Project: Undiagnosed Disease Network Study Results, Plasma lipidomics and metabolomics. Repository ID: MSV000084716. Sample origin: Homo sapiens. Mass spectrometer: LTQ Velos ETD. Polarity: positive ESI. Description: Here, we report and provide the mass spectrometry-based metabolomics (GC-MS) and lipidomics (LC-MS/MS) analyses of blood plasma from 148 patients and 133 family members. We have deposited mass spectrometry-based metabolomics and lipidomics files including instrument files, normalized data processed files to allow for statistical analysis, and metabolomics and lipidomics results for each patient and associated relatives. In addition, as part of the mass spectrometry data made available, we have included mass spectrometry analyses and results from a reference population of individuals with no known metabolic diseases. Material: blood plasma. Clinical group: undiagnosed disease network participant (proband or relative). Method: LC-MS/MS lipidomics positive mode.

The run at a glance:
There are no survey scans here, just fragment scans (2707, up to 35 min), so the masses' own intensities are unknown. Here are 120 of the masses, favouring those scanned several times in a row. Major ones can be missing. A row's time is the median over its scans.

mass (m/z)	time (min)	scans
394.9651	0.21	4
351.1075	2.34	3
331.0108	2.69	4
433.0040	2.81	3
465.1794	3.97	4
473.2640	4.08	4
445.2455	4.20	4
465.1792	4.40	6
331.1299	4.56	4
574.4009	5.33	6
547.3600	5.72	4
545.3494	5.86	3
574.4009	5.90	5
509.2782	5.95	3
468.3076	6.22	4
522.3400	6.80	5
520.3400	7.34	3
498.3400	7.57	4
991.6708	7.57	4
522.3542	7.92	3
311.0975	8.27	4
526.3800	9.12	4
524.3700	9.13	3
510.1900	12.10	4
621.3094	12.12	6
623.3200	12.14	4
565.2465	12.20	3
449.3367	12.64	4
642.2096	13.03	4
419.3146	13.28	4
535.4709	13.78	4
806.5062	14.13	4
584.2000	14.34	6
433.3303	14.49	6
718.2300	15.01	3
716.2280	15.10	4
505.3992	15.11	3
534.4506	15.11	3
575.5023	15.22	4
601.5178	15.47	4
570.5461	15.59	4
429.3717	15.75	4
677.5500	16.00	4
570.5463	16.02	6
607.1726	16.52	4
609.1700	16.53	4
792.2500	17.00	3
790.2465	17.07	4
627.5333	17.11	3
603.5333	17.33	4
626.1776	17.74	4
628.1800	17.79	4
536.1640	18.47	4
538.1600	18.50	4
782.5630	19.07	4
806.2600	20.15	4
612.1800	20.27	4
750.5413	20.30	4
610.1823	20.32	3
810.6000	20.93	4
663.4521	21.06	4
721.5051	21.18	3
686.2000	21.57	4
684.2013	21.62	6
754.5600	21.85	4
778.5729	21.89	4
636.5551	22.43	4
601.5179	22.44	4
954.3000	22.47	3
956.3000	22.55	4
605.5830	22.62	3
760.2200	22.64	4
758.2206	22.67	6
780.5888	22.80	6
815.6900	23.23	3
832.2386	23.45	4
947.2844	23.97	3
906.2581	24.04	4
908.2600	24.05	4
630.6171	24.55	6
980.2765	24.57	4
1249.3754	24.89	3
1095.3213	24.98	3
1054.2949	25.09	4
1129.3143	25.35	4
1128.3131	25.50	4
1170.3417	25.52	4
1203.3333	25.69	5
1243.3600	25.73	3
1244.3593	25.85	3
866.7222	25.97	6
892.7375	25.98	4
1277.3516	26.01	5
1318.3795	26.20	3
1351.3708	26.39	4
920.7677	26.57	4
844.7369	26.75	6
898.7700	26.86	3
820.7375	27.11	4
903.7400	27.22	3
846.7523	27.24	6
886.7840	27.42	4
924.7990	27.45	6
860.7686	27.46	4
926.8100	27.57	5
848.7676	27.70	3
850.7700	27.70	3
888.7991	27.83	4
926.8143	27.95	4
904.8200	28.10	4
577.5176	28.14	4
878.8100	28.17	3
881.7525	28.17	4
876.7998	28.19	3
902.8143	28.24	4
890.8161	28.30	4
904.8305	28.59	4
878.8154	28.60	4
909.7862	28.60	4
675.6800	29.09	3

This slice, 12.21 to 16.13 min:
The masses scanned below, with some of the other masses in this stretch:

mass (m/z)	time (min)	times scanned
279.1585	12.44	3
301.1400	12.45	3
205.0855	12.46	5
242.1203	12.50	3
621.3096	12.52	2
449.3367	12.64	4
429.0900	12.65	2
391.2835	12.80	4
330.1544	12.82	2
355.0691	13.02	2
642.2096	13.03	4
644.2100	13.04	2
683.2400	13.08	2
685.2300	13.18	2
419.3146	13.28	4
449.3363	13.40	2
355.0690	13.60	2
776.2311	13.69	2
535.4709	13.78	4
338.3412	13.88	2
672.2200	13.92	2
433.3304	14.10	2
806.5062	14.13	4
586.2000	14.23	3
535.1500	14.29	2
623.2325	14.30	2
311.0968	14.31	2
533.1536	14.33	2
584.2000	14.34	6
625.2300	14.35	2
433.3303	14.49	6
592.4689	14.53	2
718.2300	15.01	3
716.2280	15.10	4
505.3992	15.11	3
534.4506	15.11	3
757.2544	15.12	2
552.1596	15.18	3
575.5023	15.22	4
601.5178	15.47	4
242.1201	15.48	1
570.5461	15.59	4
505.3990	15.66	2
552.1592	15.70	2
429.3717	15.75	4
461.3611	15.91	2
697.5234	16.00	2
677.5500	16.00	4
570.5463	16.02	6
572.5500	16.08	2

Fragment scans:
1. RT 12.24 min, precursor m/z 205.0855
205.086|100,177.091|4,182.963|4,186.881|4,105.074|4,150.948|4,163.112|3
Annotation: Ion formula probably C12H13O3+.

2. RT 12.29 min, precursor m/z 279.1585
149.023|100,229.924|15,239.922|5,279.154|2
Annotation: Likely formula C16H22O4 ([M+H]+, ion C16H23O4+). Estimated probability 0.92.
Annotated peaks: 149.023 C8H5O3+

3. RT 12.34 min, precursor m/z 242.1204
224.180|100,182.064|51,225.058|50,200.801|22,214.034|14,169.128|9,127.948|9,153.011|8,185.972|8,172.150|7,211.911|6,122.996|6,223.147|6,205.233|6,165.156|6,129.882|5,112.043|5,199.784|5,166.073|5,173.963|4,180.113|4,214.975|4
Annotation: Ion formula probably C12H20NO2S+. This scan alone may not settle the call. Some main peaks are unassigned, so the spectrum may be mixed.

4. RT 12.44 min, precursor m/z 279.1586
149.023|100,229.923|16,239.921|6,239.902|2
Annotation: Likely formula C16H22O4 ([M+H]+, ion C16H23O4+). Estimated probability 0.92. Likely class: Benzene and substituted derivatives.
Annotated peaks: 149.023 C8H5O3+

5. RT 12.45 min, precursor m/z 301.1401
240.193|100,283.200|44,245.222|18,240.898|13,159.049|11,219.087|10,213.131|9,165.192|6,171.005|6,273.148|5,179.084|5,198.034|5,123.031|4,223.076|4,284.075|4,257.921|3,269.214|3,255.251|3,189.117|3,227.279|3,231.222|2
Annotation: Ion formula probably C16H22NaO4+. This scan alone may not settle the call. Some main peaks are unassigned, so the spectrum may be mixed.

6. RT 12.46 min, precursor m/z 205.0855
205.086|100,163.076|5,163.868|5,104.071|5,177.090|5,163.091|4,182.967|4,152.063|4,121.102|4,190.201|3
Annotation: Ion formula probably C12H13O3+.

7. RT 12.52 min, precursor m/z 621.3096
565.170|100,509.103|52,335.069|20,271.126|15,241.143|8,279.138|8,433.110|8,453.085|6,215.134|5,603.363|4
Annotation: Composition C33H51O7P2+; not identified further. This scan alone may not settle the call. Some main peaks are unassigned, so the spectrum may be mixed.

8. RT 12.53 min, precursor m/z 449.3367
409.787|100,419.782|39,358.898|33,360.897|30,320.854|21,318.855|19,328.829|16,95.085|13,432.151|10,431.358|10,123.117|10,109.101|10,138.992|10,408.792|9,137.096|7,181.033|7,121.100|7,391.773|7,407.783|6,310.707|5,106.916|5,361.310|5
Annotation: Ion formula probably C26H45N2O4+. This scan alone may not settle the call.

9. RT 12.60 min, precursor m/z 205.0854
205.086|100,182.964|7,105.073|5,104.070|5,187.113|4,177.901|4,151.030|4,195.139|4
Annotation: Ion formula probably C12H13O3+. This scan alone may not settle the call.

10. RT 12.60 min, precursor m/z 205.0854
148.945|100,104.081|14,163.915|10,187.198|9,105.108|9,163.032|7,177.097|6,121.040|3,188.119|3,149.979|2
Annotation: Ion formula probably C12H13O3+. This scan alone may not settle the call. Some main peaks are unassigned, so the spectrum may be mixed.

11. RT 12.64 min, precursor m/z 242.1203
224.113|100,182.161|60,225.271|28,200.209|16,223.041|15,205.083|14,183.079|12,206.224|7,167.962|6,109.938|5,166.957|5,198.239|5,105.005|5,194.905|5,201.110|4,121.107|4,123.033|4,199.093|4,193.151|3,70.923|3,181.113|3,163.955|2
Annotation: Ion formula probably C12H20NO2S+. This scan alone may not settle the call. Some main peaks are unassigned, so the spectrum may be mixed.

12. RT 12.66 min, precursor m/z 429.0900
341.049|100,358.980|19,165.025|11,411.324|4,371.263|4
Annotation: Likely inorganic or metal-containing ion. This scan alone may not settle the call. Estimated probability 0.78.

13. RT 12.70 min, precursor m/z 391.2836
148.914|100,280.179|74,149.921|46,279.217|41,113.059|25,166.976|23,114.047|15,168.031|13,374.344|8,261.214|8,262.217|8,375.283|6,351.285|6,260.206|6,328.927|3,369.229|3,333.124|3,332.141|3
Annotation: Ion formula probably C24H39O4+. This scan alone may not settle the call. Some main peaks are unassigned, so the spectrum may be mixed.

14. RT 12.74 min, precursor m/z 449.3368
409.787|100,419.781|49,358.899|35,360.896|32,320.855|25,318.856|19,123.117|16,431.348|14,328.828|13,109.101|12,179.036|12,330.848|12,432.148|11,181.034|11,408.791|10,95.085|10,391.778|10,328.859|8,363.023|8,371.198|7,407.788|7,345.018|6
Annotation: Ion formula probably C26H45N2O4+. This scan alone may not settle the call. Some main peaks are unassigned, so the spectrum may be mixed.

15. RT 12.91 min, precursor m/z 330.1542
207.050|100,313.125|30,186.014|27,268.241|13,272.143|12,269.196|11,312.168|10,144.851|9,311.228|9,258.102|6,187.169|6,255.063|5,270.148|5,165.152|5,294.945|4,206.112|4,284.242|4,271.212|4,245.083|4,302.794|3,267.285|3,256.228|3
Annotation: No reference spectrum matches. Formula candidates: C15H24NO7+, score 0.12.

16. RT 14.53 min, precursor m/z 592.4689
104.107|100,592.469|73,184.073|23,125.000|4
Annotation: [M+H]+ of LPC O-24:1, C32H66NO6P. Estimated probability 0.94.
Annotated peaks: 104.107 C5H14NO+; 125.000 C2H6O4P+; 184.073 C5H15NO4P+; 592.469 C32H67NO6P+ precursor

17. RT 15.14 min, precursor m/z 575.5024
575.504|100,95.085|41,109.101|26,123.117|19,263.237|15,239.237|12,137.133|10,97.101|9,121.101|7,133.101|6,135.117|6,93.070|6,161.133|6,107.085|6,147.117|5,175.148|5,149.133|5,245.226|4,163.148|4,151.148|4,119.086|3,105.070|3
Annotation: Composition C37H67O4+; not identified further. Estimated probability 0.99. Likely class: Glycerolipids.
Annotated peaks: 93.070 C7H9+; 95.085 C7H11+; 97.101 C7H13+; 105.070 C8H9+; 107.085 C8H11+; 109.101 C8H13+; 119.086 C9H11+; 121.101 C9H13+; 123.117 C9H15+; 133.101 C10H13+; 135.117 C10H15+; 137.133 C10H17+; 147.117 C11H15+; 149.133 C11H17+; 151.148 C11H19+; 161.133 C12H17+; 163.148 C12H19+; 175.148 C13H19+; 239.237 C16H31O+; 245.226 C18H29+; 263.237 C18H31O+; 575.504 C37H67O4+ precursor

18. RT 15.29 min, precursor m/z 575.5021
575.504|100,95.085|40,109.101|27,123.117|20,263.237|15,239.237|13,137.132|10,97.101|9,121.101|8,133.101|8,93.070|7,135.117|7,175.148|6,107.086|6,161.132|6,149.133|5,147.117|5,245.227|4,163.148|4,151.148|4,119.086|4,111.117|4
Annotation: Composition C37H67O4+; not identified further. Estimated probability 0.99. Likely class: Glycerolipids.
Annotated peaks: 93.070 C7H9+; 95.085 C7H11+; 97.101 C7H13+; 107.086 C8H11+; 109.101 C8H13+; 111.117 C8H15+; 119.086 C9H11+; 121.101 C9H13+; 123.117 C9H15+; 133.101 C10H13+; 135.117 C10H15+; 137.132 C10H17+; 147.117 C11H15+; 149.133 C11H17+; 151.148 C11H19+; 161.132 C12H17+; 163.148 C12H19+; 175.148 C13H19+; 239.237 C16H31O+; 245.227 C18H29+; 263.237 C18H31O+; 575.504 C37H67O4+ precursor

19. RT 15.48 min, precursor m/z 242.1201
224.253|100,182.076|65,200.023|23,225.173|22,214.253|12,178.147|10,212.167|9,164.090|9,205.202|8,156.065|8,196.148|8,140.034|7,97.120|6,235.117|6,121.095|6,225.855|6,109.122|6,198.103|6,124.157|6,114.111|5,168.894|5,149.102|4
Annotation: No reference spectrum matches. Formula: undetermined.

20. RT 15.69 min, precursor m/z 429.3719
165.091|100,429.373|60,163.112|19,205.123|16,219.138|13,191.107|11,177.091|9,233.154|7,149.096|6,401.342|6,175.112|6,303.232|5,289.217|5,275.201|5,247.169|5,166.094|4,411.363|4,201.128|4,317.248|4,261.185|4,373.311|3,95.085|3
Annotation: Composition C29H49O2+; not identified further. Estimated probability 0.98. Likely class: Prenol lipids.
Annotated peaks: 149.096 C10H13O+; 163.112 C11H15O+; 165.091 C10H13O2+; 175.112 C12H15O+; 177.091 C11H13O2+; 191.107 C12H15O2+; 205.123 C13H17O2+; 219.138 C14H19O2+; 233.154 C15H21O2+; 247.169 C16H23O2+; 275.201 C18H27O2+; 289.217 C19H29O2+; 303.232 C20H31O2+; 401.342 C27H45O2+; 411.363 C29H47O+; 429.373 C29H49O2+ precursor

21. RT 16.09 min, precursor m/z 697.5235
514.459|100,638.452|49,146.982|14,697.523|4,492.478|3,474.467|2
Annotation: [M+Na]+ of SM 32:1;O2, C37H75N2O6P. Estimated probability 0.97.
Annotated peaks: 146.982 C2H5NaO4P+; 514.459 C32H61NNaO2+; 638.452 C34H66NNaO6P+; 697.523 C37H75N2NaO6P+ precursor

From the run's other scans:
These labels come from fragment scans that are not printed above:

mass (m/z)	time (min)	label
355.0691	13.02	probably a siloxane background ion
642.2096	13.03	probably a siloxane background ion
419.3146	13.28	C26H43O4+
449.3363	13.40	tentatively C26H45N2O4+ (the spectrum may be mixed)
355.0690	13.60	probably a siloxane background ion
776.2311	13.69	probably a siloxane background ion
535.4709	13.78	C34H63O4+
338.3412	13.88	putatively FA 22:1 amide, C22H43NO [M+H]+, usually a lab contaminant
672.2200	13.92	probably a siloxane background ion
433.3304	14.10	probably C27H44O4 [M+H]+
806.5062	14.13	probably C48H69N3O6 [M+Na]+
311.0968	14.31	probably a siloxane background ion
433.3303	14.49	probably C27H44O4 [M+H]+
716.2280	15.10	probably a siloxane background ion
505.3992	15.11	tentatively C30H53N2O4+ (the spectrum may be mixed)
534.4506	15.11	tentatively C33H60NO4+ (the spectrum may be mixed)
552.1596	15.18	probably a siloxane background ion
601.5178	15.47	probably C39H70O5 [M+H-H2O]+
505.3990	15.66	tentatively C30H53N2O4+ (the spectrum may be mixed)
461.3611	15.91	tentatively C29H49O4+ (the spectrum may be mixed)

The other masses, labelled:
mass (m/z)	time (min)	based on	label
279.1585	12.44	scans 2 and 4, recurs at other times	probably C16H22O4 [M+H]+ (perhaps background, or a peak's tail)
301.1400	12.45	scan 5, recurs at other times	tentatively C16H22NaO4+ (the spectrum may be mixed) (perhaps background, or a peak's tail)
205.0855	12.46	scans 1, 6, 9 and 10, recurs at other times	tentatively C12H13O3+ (perhaps background, or a peak's tail)
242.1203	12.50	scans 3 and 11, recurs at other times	tentatively C12H20NO2S+ (the spectrum may be mixed) (perhaps background, or a peak's tail)
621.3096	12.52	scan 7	probably C33H51O7P2+ (the spectrum may be mixed)
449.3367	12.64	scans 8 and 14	tentatively C26H45N2O4+
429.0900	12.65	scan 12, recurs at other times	probably an inorganic or metal-containing ion (perhaps background, or a peak's tail)
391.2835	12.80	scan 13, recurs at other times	tentatively C24H39O4+ (the spectrum may be mixed) (perhaps background, or a peak's tail)
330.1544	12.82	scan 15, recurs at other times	not assigned (perhaps background, or a peak's tail)
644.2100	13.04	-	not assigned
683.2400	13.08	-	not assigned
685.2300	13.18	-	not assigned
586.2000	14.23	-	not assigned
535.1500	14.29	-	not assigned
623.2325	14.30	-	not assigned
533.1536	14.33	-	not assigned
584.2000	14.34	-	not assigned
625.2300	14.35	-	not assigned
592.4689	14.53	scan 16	LPC O-24:1, C32H66NO6P [M+H]+
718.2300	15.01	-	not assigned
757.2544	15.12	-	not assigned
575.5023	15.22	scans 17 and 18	C37H67O4+
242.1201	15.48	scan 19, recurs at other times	not assigned (perhaps background, or a peak's tail)
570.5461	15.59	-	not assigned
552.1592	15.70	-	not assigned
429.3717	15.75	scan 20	C29H49O2+
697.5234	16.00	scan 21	SM 32:1;O2, C37H75N2O6P [M+Na]+
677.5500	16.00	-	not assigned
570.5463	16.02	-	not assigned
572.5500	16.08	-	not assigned